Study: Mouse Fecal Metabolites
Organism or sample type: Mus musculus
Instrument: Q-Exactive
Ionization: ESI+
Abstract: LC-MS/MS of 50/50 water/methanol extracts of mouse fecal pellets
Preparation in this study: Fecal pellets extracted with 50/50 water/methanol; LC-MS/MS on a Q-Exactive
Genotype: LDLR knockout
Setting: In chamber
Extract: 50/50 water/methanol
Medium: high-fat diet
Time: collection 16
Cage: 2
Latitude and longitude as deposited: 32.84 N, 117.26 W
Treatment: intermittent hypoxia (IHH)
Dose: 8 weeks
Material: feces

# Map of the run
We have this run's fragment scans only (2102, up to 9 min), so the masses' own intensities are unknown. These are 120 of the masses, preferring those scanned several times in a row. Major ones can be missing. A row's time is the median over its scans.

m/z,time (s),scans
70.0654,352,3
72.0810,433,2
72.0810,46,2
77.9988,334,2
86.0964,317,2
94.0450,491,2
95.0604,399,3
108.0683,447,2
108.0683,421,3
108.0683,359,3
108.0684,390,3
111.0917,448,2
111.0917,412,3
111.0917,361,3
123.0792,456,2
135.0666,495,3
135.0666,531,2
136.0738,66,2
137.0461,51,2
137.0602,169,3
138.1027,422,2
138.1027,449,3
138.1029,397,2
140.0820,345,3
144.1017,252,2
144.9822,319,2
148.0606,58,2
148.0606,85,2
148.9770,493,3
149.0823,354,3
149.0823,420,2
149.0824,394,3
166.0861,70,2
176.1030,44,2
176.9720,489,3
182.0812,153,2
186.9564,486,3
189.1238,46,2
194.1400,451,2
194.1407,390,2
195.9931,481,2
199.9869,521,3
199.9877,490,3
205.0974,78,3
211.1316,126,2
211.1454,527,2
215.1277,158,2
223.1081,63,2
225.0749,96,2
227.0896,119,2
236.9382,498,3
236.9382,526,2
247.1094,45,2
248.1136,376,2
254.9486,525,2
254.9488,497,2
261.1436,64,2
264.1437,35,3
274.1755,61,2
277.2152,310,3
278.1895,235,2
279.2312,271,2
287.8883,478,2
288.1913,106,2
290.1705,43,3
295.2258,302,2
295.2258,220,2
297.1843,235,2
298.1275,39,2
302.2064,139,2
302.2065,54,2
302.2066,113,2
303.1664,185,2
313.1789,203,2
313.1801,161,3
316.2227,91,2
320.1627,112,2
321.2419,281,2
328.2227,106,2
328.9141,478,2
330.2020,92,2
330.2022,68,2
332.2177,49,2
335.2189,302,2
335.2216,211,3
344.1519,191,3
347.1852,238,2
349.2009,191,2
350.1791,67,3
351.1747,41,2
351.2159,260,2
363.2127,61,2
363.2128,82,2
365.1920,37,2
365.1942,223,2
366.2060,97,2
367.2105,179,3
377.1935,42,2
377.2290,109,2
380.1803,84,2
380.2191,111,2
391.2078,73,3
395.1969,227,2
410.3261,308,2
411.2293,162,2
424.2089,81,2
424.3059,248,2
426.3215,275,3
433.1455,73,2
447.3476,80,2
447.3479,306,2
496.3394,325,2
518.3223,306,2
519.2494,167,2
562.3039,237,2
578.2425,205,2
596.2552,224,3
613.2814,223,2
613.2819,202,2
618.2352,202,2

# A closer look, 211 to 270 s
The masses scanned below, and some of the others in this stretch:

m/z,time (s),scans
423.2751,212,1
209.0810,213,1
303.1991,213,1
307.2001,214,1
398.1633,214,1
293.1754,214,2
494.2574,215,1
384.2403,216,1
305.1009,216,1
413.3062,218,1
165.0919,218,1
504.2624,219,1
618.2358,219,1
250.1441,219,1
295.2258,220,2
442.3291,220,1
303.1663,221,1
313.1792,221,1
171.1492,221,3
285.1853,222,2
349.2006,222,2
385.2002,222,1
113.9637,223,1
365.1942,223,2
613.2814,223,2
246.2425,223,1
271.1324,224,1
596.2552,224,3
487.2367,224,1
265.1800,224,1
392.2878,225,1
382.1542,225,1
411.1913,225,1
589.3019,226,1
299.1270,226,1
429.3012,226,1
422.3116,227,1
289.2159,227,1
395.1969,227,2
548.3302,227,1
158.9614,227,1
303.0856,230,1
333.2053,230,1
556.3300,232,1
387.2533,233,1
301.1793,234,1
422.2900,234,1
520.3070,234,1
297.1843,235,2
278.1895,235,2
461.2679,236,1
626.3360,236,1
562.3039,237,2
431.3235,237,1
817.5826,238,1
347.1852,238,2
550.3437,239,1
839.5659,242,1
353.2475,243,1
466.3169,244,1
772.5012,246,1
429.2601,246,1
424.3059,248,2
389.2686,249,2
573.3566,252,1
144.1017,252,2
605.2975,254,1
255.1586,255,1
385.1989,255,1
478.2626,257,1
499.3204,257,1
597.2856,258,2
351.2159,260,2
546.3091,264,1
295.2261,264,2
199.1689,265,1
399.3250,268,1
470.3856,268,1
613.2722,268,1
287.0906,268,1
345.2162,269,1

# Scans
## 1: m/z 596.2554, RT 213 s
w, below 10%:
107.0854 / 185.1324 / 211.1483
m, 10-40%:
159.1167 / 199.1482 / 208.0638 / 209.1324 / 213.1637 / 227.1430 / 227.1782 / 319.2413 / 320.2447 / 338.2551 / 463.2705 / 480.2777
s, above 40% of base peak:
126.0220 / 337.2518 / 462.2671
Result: Tentatively 3-Sulfocholyltaurine, CC(CCC(=O)NCCS(=O)(=O)O)C1CCC2C3C(O)CC4CC(OS(=O)(=O)O)CCC4(C)C3CC(O)C12C or a related isomer (C26H45NO10S2, [M+H]+). (p = 0.52).
Peak formulas, by exact mass:
- 480.2777 = C22H42NO10+
- 462.2671 = C22H40NO9+
- 337.2518 = C24H33O+
- 319.2413 = C24H31+
- 227.1782 = C17H23+
- 227.1430 = C16H19O+
- 213.1637 = C16H21+
- 211.1483 = C16H19+
- 209.1324 = C16H17+
- 208.0638 = C7H14NO4S+
- 199.1482 = C15H19+
- 185.1324 = C14H17+
- 159.1167 = C12H15+
- 126.0220 = C2H8NO3S+
- 107.0854 = C8H11+
Possible structures for C26H45NO10S2 [M+H]+ (probability):
- 3-Sulfocholyltaurine, CC(CCC(=O)NCCS(=O)(=O)O)C1CCC2C3C(O)CC4CC(OS(=O)(=O)O)CCC4(C)C3CC(O)C12C 40%
- CC(CCC(=O)NCCS(=O)(=O)O)C1CCC2C3C(OS(=O)(=O)O)CC4CC(O)CCC4(C)C3CC(O)C12C 13%
- CC(CCC(=O)NCCS(=O)(=O)O)C1CCC2C3C(OS(=O)(=O)O)C(O)C4CC(O)CCC4(C)C3CCC12C 6%
- other 41%

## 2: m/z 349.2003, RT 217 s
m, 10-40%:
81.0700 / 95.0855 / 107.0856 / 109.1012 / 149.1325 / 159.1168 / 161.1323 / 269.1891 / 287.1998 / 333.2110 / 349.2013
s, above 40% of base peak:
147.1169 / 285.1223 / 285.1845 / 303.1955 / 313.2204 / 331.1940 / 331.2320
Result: C20H29O5+; most likely C20H28O5 as [M+H]+. No structure assigned. (p = 0.82).
Peak formulas, by exact mass:
- 349.2013 = C20H29O5+ (precursor)
- 303.1955 = C19H27O3+ (loss of CH2O2)
- 287.1998 = C19H27O2+ (loss of CH2O3)
- 285.1845 = C19H25O2+ (loss of CH2O2 + H2O)
- 269.1891 = C19H25O+ (loss of CH4O4)
- 161.1323 = C12H17+
- 159.1168 = C12H15+
- 149.1325 = C11H17+
- 147.1169 = C11H15+
- 109.1012 = C8H13+
- 107.0856 = C8H11+
- 95.0855 = C7H11+
- 81.0700 = C6H9+

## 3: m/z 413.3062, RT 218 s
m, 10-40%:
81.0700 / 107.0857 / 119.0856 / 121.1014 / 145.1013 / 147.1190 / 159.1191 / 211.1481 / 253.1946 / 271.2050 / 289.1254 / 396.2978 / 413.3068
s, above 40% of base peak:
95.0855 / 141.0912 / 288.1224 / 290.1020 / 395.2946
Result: The ion is C27H41O3+. (p = 1.00). Class: Steroids and steroid derivatives.
Peak formulas, by exact mass:
- 413.3068 = C27H41O3+ (precursor)
- 395.2946 = C27H39O2+ (loss of H2O)
- 271.2050 = C19H27O+
- 253.1946 = C19H25+
- 211.1481 = C16H19+
- 145.1013 = C11H13+
- 141.0912 = C8H13O2+
- 121.1014 = C9H13+
- 119.0856 = C9H11+
- 107.0857 = C8H11+
- 95.0855 = C7H11+
- 81.0700 = C6H9+

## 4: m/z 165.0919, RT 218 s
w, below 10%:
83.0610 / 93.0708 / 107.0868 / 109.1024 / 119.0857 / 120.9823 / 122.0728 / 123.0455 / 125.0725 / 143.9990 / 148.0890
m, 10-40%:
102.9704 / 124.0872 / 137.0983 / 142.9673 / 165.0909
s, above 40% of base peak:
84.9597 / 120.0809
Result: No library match. No confident formula. Low-mass fragments fit 119.0857 C9H11+.

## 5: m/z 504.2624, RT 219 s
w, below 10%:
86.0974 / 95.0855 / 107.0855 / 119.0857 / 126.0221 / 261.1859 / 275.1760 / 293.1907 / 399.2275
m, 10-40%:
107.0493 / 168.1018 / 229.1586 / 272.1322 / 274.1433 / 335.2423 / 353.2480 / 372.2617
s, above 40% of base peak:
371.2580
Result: The ion is C24H42NO8S+.

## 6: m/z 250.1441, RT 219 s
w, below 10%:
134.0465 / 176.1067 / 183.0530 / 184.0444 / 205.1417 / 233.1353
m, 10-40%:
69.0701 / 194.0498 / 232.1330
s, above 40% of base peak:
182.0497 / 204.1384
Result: The ion is C14H20NO3+.

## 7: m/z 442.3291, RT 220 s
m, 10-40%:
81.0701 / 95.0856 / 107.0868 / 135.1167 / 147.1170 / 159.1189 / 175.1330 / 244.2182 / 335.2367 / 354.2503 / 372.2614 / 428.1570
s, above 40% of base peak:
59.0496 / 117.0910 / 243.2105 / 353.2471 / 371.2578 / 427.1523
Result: Tentative composition C23H44N3O5+. The call may need more than this one scan. (p = 0.53).
Peak formulas, by exact mass:
- 244.2182 = C18H28+•
- 243.2105 = C18H27+
- 175.1330 = C9H19O3+
- 147.1170 = C11H15+
- 135.1167 = C10H15+
- 117.0910 = C6H13O2+
- 95.0856 = C7H11+
- 81.0701 = C6H9+
- 59.0496 = C3H7O+

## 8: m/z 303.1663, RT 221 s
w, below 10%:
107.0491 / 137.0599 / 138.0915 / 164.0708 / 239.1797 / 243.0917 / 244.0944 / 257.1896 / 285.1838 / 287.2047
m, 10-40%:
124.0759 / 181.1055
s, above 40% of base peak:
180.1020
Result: Tentative composition C12H23N4O5+. May be an in-source fragment. (p = 0.52).
Peak formulas, by exact mass:
- 244.0944 = C9H14N3O5+ (loss of C3H9N)
- 180.1020 = C10H14NO2+
- 164.0708 = C9H10NO2+
- 137.0599 = C8H9O2+
- 124.0759 = C7H10NO+
- 107.0491 = C7H7O+

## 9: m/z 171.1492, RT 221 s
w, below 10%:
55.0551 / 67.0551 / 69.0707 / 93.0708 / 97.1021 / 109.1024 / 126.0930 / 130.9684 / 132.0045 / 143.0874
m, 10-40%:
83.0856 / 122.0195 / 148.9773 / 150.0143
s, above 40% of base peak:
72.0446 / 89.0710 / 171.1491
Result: [M+H]+ of C9H18N2O; best candidate, uncertain: 3-Cyclohexyl-1,1-dimethylurea, CN(C)C(=O)NC1CCCCC1. (p = 0.62).
Peak formulas, by exact mass:
- 171.1491 = C9H19N2O+ (precursor)
- 97.1021 = C7H13+ (loss of C2H6N2O)
- 93.0708 = C7H9+
- 89.0710 = C3H9N2O+ (loss of C6H10)
- 83.0856 = C6H11+ (loss of C3H8N2O)
- 72.0446 = C3H6NO+ (loss of C6H13N)
- 69.0707 = C5H9+
- 67.0551 = C5H7+
- 55.0551 = C4H7+
Possible structures for C9H18N2O [M+H]+ (probability):
- 3-Cyclohexyl-1,1-dimethylurea, CN(C)C(=O)NC1CCCCC1 62%
- other 38%

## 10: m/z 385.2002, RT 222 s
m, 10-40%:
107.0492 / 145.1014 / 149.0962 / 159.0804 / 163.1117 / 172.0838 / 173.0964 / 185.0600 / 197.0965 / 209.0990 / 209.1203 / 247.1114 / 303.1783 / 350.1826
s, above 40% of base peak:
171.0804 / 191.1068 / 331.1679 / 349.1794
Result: Tentative composition C23H29O5+. (p = 0.90).
Peak formulas, by exact mass:
- 349.1794 = C23H25O3+ (loss of 2 H2O)
- 331.1679 = C23H23O2+ (loss of 3 H2O)
- 197.0965 = C14H13O+
- 191.1068 = C12H15O2+
- 185.0600 = C12H9O2+
- 173.0964 = C12H13O+
- 171.0804 = C12H11O+
- 163.1117 = C11H15O+
- 159.0804 = C11H11O+
- 149.0962 = C10H13O+
- 145.1014 = C11H13+
- 107.0492 = C7H7O+

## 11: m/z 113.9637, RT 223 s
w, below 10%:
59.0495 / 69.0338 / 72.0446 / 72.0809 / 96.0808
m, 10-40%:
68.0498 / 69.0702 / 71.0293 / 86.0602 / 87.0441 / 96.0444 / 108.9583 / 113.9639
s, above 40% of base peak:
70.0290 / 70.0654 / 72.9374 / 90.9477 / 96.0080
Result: Reads as iron adduct ion (FeC2H4NO+). (p = 0.97)

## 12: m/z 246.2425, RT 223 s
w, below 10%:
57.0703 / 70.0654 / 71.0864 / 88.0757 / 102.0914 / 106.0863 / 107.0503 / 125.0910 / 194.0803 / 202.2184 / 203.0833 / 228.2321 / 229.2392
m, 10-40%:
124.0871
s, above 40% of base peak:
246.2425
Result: The ion is C14H32NO2+. (p = 1.00). Class: Fatty Acyls.
Peak formulas, by exact mass:
- 246.2425 = C14H32NO2+ (precursor)
- 228.2321 = C14H30NO+ (loss of H2O)
- 71.0864 = C5H11+
- 57.0703 = C4H9+

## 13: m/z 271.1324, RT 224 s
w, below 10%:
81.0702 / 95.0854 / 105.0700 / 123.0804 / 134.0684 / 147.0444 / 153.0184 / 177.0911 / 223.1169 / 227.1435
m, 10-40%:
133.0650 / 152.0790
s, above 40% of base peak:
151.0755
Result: Tentative composition C17H19O3+. (p = 0.53).
Peak formulas, by exact mass:
- 227.1435 = C16H19O+ (loss of CO2)
- 177.0911 = C11H13O2+ (loss of C6H6O)
- 151.0755 = C9H11O2+
- 133.0650 = C9H9O+
- 123.0804 = C8H11O+
- 105.0700 = C8H9+
- 95.0854 = C7H11+

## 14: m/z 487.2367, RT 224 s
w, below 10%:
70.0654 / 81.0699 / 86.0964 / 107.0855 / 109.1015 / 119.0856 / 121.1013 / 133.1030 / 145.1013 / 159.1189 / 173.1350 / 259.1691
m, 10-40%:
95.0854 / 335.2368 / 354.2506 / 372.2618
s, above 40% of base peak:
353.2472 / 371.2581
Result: Tentative composition C24H39O8S+. A better scan would help confirm this. Some main peaks are unassigned, so the spectrum may be mixed.

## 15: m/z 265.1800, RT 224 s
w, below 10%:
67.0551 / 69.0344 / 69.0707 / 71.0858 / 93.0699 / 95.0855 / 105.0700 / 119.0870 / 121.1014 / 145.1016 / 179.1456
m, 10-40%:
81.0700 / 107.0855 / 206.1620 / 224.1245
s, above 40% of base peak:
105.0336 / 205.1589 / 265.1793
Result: C16H25O3+; most likely C16H24O3 as [M+H]+. No structure assigned. (p = 0.85).
Peak formulas, by exact mass:
- 265.1793 = C16H25O3+ (precursor)
- 205.1589 = C14H21O+ (loss of C2H4O2)
- 145.1016 = C11H13+
- 121.1014 = C9H13+
- 107.0855 = C8H11+
- 105.0700 = C8H9+
- 105.0336 = C7H5O+
- 95.0855 = C7H11+
- 93.0699 = C7H9+
- 81.0700 = C6H9+
- 71.0858 = C5H11+
- 69.0707 = C5H9+
- 69.0344 = C4H5O+
- 67.0551 = C5H7+

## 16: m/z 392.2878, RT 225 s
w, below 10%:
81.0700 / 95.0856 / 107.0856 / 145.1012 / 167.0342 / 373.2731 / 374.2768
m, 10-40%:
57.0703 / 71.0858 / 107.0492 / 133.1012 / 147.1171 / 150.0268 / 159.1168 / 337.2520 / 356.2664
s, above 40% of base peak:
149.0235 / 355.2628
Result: The ion is C24H39O4+. (p = 0.97) Class: Steroids and steroid derivatives. The selected precursor is its M+1 isotope peak.

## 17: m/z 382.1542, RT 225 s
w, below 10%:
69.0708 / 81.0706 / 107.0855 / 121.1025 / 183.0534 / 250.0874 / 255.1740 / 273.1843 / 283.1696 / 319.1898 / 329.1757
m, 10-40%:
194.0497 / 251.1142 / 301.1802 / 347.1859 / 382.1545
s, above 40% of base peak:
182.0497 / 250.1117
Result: Likely CSc1nc(NCC=C(C)C)c2ncn(C3OC(CO)C(O)C3O)c2n1 (C16H23N5O4S, [M+H]+). (p = 0.71). Class: Purine nucleosides.
Peak formulas, by exact mass:
- 382.1545 = C16H24N5O4S+ (precursor)
- 250.1117 = C11H16N5S+ from *n1cnc2c(NCC=C(C)C)nc(SC)nc21
- 250.0874 = C8H16N3O4S+
- 194.0497 = C7H8N5S+
- 182.0497 = C6H8N5S+
- 107.0855 = C8H11+
- 81.0706 = C6H9+
- 69.0708 = C5H9+ from *CC=C(C)C
Possible structures for C16H23N5O4S [M+H]+ (probability):
- CSc1nc(NCC=C(C)C)c2ncn(C3OC(CO)C(O)C3O)c2n1 71%
- other 29%

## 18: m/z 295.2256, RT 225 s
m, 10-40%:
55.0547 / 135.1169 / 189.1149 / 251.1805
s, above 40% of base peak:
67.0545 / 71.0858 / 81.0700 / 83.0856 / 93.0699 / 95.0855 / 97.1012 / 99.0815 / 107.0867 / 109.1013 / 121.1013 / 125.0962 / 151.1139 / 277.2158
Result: C18H31O3+; most likely C18H30O3 as [M+H]+. No structure assigned. (p = 0.95). Class: Fatty Acyls.
Peak formulas, by exact mass:
- 277.2158 = C18H29O2+ (loss of H2O)
- 135.1169 = C10H15+
- 125.0962 = C8H13O+
- 121.1013 = C9H13+
- 109.1013 = C8H13+
- 99.0815 = C6H11O+
- 97.1012 = C7H13+
- 95.0855 = C7H11+
- 93.0699 = C7H9+
- 83.0856 = C6H11+
- 81.0700 = C6H9+
- 71.0858 = C5H11+
- 67.0545 = C5H7+
- 55.0547 = C4H7+

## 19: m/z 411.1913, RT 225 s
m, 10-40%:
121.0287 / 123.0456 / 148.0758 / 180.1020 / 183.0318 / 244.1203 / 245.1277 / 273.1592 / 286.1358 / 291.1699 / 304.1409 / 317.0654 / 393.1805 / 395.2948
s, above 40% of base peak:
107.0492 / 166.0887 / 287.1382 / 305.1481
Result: Tentative composition C23H27N2O5+. (p = 0.59).
Peak formulas, by exact mass:
- 393.1805 = C23H25N2O4+ (loss of H2O)
- 305.1481 = C16H21N2O4+
- 304.1409 = C16H20N2O4+•
- 291.1699 = C16H23N2O3+
- 287.1382 = C16H19N2O3+
- 286.1358 = C21H18O+•
- 273.1592 = C16H21N2O2+
- 245.1277 = C14H17N2O2+
- 244.1203 = C14H16N2O2+•
- 180.1020 = C10H14NO2+
- 148.0758 = C9H10NO+
- 121.0287 = C7H5O2+
- 107.0492 = C7H7O+

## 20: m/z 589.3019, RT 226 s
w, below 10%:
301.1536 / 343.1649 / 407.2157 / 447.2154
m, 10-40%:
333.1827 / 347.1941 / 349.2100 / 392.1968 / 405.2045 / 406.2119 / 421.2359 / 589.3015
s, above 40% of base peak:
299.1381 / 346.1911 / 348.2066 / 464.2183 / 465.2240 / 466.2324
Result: C33H41N4O6+; most likely C33H40N4O6 as [M+H]+. No structure assigned. (p = 0.86). Class: Tetrapyrroles and derivatives.
Peak formulas, by exact mass:
- 589.3015 = C33H41N4O6+ (precursor)
- 466.2324 = C26H32N3O5+
- 465.2240 = C26H31N3O5+•
- 464.2183 = C26H30N3O5+
- 447.2154 = C28H31O5+
- 406.2119 = C24H28N3O3+
- 392.1968 = C23H26N3O3+
- 348.2066 = C22H26N3O+
- 346.1911 = C22H24N3O+
- 343.1649 = C19H23N2O4+
- 333.1827 = C18H25N2O4+
- 301.1536 = C17H21N2O3+
- 299.1381 = C17H19N2O3+
Possible structures for C33H40N4O6 [M+H]+ (probability):
- CC=C1C(=CC2=NC(=Cc3[nH]c(CC4NC(=O)C(CC)=C4C)c(C)c3CCC(=O)O)C(CCC(=O)O)=C2C)NC(=O)C1C (in silico) 13%
- other 87%

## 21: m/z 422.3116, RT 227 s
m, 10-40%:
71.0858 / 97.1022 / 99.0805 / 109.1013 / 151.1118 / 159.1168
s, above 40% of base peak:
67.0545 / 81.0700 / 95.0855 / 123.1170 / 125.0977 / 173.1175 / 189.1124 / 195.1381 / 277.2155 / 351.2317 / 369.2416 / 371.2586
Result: The ion is C21H44NO7+. (p = 0.97). Class: Fatty Acyls.
Peak formulas, by exact mass:
- 277.2155 = C18H29O2+
- 195.1381 = C12H19O2+
- 189.1124 = C9H17O4+
- 173.1175 = C9H17O3+
- 159.1168 = C12H15+
- 151.1118 = C10H15O+
- 123.1170 = C9H15+
- 109.1013 = C8H13+
- 99.0805 = C6H11O+
- 97.1022 = C7H13+
- 95.0855 = C7H11+
- 81.0700 = C6H9+
- 71.0858 = C5H11+
- 67.0545 = C5H7+

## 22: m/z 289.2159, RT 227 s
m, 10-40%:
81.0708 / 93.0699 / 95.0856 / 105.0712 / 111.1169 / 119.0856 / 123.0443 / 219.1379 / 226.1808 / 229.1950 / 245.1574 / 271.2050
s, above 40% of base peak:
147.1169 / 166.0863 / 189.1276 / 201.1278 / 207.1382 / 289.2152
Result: The ion is C19H29O2+. A better scan would help confirm this. (p = 0.97).
Peak formulas, by exact mass:
- 289.2152 = C19H29O2+ (precursor)
- 271.2050 = C19H27O+ (loss of H2O)
- 229.1950 = C17H25+ (loss of C2H4O2)
- 219.1379 = C14H19O2+ (loss of C5H10)
- 207.1382 = C13H19O2+ (loss of C6H10)
- 201.1278 = C14H17O+ (loss of C5H12O)
- 189.1276 = C13H17O+
- 147.1169 = C11H15+
- 123.0443 = C7H7O2+
- 119.0856 = C9H11+
- 111.1169 = C8H15+
- 95.0856 = C7H11+
- 93.0699 = C7H9+
- 81.0708 = C6H9+

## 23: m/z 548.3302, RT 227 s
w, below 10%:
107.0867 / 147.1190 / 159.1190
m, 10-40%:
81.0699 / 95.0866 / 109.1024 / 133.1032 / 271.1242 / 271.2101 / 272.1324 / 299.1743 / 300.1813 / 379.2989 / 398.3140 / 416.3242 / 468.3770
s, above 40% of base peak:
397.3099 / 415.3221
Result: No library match. No confident formula. Low-mass fragments fit 107.0867 C8H11+, 95.0866 C7H11+, 81.0699 C6H9+.

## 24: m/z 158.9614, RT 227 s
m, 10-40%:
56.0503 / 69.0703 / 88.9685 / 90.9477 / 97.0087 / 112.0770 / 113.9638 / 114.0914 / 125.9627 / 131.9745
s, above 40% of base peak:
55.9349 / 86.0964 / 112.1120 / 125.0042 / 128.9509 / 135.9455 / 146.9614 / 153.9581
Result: Reads as salt cluster ion. (p = 0.97)

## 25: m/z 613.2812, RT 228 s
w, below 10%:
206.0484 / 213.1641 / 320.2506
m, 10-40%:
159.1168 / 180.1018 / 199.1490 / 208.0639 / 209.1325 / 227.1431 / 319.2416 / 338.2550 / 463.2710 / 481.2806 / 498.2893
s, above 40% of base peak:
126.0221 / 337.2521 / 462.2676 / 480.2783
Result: This mass peaks at the same time as that of scan 1, and the two masses fit one molecule, C26H45NO10S2, as [M+H]+ there and [M+NH4]+ here. Tentatively 3-Sulfocholyltaurine, CC(CCC(=O)NCCS(=O)(=O)O)C1CCC2C3C(O)CC4CC(OS(=O)(=O)O)CCC4(C)C3CC(O)C12C or a related isomer (C26H45NO10S2, [M+NH4]+). (p = 0.52). Class: Steroids and steroid derivatives.
Peak formulas, by exact mass:
- 498.2893 = C23H48NO6S2+
- 462.2676 = C22H40NO9+
- 227.1431 = C16H19O+
- 213.1641 = C16H21+
- 208.0639 = C7H14NO4S+
- 206.0484 = C7H12NO4S+
- 199.1490 = C15H19+
- 180.1018 = C10H14NO2+
- 159.1168 = C12H15+
- 126.0221 = C2H8NO3S+
Possible structures for C26H45NO10S2 [M+NH4]+ (probability):
- 3-Sulfocholyltaurine, CC(CCC(=O)NCCS(=O)(=O)O)C1CCC2C3C(O)CC4CC(OS(=O)(=O)O)CCC4(C)C3CC(O)C12C 28%
- CC(CCC(=O)NCCS(=O)(=O)O)C1CCC2C3C(OS(=O)(=O)O)CC4CC(O)CCC4(C)C3CC(O)C12C 14%
- CC(CCC(=O)NCCS(=O)(=O)O)C1CCC2C3C(O)CC4CC(O)CCC4(C)C3CC(OS(=O)(=O)O)C12C (in silico) 3%
- other 55%

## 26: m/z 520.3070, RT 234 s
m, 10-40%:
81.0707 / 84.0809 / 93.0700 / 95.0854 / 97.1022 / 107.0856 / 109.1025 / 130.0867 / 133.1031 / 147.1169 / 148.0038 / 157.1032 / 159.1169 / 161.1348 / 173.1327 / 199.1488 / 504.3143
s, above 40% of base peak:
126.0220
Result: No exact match. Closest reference: (((3b)-3-hydroxy-24-oxocholan-5-en-24-yl)amino)ethanesulfonic acid, CC(CCC(=O)NCCS(=O)(=O)O)C1CCC2C3CC=C4CC(O)CCC4(C)C3CCC12C ([M+H-H2O]+ 464.2829), shifted by +56.0262 (+C3H4O). Ion formula C29H46NO5S+. The link is tentative.
Peak formulas, by exact mass:
- 199.1488 = C15H19+
- 173.1327 = C13H17+
- 159.1169 = C12H15+
- 147.1169 = C11H15+
- 126.0220 = C2H8NO3S+
- 107.0856 = C8H11+
- 95.0854 = C7H11+
- 93.0700 = C7H9+
- 81.0707 = C6H9+

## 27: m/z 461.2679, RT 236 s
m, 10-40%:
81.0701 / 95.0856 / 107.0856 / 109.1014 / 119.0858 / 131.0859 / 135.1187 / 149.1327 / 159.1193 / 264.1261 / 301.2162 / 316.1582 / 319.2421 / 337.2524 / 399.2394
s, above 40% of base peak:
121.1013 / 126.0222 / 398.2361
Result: The ion is C22H41N2O6S+. This ion alone may not settle the call. (p = 0.96).
Peak formulas, by exact mass:
- 398.2361 = C21H36NO4S+ (loss of CH5NO2)
- 337.2524 = C16H37N2O3S+
- 319.2421 = C16H35N2O2S+
- 316.1582 = C15H26NO4S+
- 301.2162 = C20H29O2+
- 264.1261 = C11H22NO4S+
- 159.1193 = C9H19S+
- 149.1327 = C11H17+
- 131.0859 = C10H11+
- 126.0222 = C2H8NO3S+
- 121.1013 = C9H13+
- 119.0858 = C9H11+
- 109.1014 = C8H13+
- 107.0856 = C8H11+
- 95.0856 = C7H11+
- 81.0701 = C6H9+

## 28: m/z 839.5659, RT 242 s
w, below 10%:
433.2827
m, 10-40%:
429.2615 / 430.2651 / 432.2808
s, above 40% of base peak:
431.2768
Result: The ion is C48H80NaO10+. (p = 1.00)

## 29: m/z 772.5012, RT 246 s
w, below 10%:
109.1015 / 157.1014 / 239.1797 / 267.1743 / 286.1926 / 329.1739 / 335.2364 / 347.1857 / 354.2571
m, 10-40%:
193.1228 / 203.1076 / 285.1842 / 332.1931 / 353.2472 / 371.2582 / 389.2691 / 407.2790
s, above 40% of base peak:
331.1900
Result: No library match. No confident formula. Low-mass fragments fit 157.1014 C12H13+, 109.1015 C8H13+.

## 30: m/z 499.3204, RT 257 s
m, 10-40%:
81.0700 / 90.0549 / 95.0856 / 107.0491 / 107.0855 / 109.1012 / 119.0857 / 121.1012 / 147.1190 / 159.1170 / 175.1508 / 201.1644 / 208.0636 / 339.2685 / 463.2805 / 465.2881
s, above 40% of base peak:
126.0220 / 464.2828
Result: Tentative composition C26H47N2O5S+. (p = 0.65).
Peak formulas, by exact mass:
- 464.2828 = C26H42NO4S+ (loss of H2O + NH3)
- 339.2685 = C24H35O+
- 208.0636 = C7H14NO4S+
- 201.1644 = C15H21+
- 175.1508 = C10H23S+
- 159.1170 = C12H15+
- 126.0220 = C2H8NO3S+
- 121.1012 = C9H13+
- 119.0857 = C9H11+
- 109.1012 = C8H13+
- 107.0855 = C8H11+
- 107.0491 = C7H7O+
- 95.0856 = C7H11+
- 90.0549 = C3H8NO2+
- 81.0700 = C6H9+
Possible structures (probability):
- CC(CCC(=O)NCCS(=O)(=O)O)C1CCC2C3CC=C4CC(O)CCC4(C)C3CCC12C as [M+NH4]+ 9%
- CC(CCC(=O)NCCS(=O)(=O)O)C1CCC2C3C(O)CC4CC=CCC4(C)C3CCC12C as [M+NH4]+ (in silico) 3%
- CC(CCC(=O)NCCS(=O)(=O)O)C1CCC2C3C(O)CC4CC(N)CCC4(C)C3CCC12C as [M+H]+ 3%
- other 85%

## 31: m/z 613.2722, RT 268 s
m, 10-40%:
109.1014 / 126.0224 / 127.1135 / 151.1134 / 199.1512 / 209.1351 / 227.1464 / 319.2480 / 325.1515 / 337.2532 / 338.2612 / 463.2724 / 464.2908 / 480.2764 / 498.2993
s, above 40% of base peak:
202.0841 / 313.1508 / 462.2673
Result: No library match. No confident formula. Low-mass fragments fit 109.1014 C8H13+.

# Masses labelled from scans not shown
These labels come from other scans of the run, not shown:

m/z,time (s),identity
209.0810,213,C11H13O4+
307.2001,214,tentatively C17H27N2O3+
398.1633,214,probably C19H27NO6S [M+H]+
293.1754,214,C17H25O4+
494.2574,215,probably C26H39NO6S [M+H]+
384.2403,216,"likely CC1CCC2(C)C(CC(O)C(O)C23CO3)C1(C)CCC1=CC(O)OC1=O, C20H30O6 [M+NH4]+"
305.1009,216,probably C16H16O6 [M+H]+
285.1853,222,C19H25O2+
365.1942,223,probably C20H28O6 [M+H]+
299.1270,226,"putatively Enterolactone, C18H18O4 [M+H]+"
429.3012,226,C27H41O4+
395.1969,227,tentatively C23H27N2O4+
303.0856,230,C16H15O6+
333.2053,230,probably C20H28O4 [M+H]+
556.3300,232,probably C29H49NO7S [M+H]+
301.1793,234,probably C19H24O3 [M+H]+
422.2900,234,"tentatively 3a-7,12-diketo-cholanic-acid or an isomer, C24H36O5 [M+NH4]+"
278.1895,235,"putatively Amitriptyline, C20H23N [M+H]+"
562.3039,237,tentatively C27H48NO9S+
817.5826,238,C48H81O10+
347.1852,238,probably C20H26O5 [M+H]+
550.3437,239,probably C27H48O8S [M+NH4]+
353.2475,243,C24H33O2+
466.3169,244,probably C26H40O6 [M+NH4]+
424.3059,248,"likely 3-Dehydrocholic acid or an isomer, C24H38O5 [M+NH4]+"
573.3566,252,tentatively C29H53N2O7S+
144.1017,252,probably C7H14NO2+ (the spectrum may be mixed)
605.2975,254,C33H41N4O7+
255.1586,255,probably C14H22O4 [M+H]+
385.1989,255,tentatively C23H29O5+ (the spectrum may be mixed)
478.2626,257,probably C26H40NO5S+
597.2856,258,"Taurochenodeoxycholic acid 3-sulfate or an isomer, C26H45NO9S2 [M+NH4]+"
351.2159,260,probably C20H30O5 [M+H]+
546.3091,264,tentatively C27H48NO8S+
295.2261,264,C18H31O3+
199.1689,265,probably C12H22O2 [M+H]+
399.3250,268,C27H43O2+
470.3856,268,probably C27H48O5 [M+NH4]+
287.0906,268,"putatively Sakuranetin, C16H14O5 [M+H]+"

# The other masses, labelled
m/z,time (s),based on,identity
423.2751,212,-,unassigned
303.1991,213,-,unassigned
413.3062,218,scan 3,C27H41O3+
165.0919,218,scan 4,unassigned
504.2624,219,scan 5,probably C24H42NO8S+
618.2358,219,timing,probably [M+Na]+ of the molecule that gives 596.2552 (tentatively 3-Sulfocholyltaurine or an isomer)
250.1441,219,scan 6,probably C14H20NO3+
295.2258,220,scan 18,probably C18H30O3 [M+H]+
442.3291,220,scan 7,tentatively C23H44N3O5+
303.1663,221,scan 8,tentatively C12H23N4O5+
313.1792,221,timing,probably [M+H-2H2O]+ of the molecule that gives 349.2006 (C20H28O5)
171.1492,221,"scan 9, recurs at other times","tentatively 3-Cyclohexyl-1,1-dimethylurea, C9H18N2O [M+H]+ (perhaps background, or a peak's tail)"
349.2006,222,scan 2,probably C20H28O5 [M+H]+
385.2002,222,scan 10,tentatively C23H29O5+
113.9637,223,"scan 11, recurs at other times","probably an iron adduct ion (perhaps background, or a peak's tail)"
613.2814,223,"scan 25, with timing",probably [M+NH4]+ of the molecule that gives 596.2552 (tentatively 3-Sulfocholyltaurine or an isomer)
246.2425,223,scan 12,C14H32NO2+
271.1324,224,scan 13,tentatively C17H19O3+
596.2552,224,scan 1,"tentatively 3-Sulfocholyltaurine or an isomer, C26H45NO10S2 [M+H]+"
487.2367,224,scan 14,tentatively C24H39O8S+ (the spectrum may be mixed)
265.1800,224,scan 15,probably C16H24O3 [M+H]+
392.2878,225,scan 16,perhaps an isotope peak of C24H39O4+
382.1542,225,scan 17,"likely CSc1nc(NCC=C(C)C)c2ncn(C3OC(CO)C(O)C3O)c2n1, C16H23N5O4S [M+H]+"
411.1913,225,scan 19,tentatively C23H27N2O5+
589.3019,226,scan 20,probably C33H40N4O6 [M+H]+
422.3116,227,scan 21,C21H44NO7+
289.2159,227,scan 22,probably C19H29O2+
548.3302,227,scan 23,unassigned
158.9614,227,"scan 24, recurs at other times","probably a salt cluster ion (perhaps background, or a peak's tail)"
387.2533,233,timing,"probably [M+H-H2O]+ of the molecule that gives 422.2900 (tentatively 3a-7,12-diketo-cholanic-acid or an isomer)"
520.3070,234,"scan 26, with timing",probably [M+H-2H2O]+ of the molecule that gives 556.3300 (C29H49NO7S)
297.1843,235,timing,probably [M+H-2H2O]+ of the molecule that gives 333.2053 (C20H28O4)
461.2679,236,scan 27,probably C22H41N2O6S+
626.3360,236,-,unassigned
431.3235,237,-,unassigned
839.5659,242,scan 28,C48H80NaO10+
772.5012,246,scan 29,unassigned
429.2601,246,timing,probably [M+Na]+ of the molecule that gives 424.3059 (likely 3-Dehydrocholic acid or an isomer)
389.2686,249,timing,probably [M+H-H2O]+ of the molecule that gives 424.3059 (likely 3-Dehydrocholic acid or an isomer)
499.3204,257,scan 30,tentatively C26H47N2O5S+
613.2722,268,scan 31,unassigned
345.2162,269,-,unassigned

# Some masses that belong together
- At 222 s, 2 masses probably come from one molecule, C20H28O5: 349.2006 [M+H]+ and 313.1792 [M+H-2H2O]+.
- At 224 s, 3 masses probably come from one molecule, tentatively 3-Sulfocholyltaurine or an isomer (C26H45NO10S2): 596.2552 [M+H]+, 618.2358 [M+Na]+ and 613.2814 [M+NH4]+.
- At 230 s, 2 masses probably come from one molecule, C20H28O4: 333.2053 [M+H]+ and 297.1843 [M+H-2H2O]+.
- At 232 s, 2 masses probably come from one molecule, C29H49NO7S: 556.3300 [M+H]+ and 520.3070 [M+H-2H2O]+.
- At 234 s, 2 masses probably come from one molecule, tentatively 3a-7,12-diketo-cholanic-acid or an isomer (C24H36O5): 422.2900 [M+NH4]+ and 387.2533 [M+H-H2O]+.
- At 248 s, 3 masses probably come from one molecule, likely 3-Dehydrocholic acid or an isomer (C24H38O5): 424.3059 [M+NH4]+, 429.2601 [M+Na]+ and 389.2686 [M+H-H2O]+.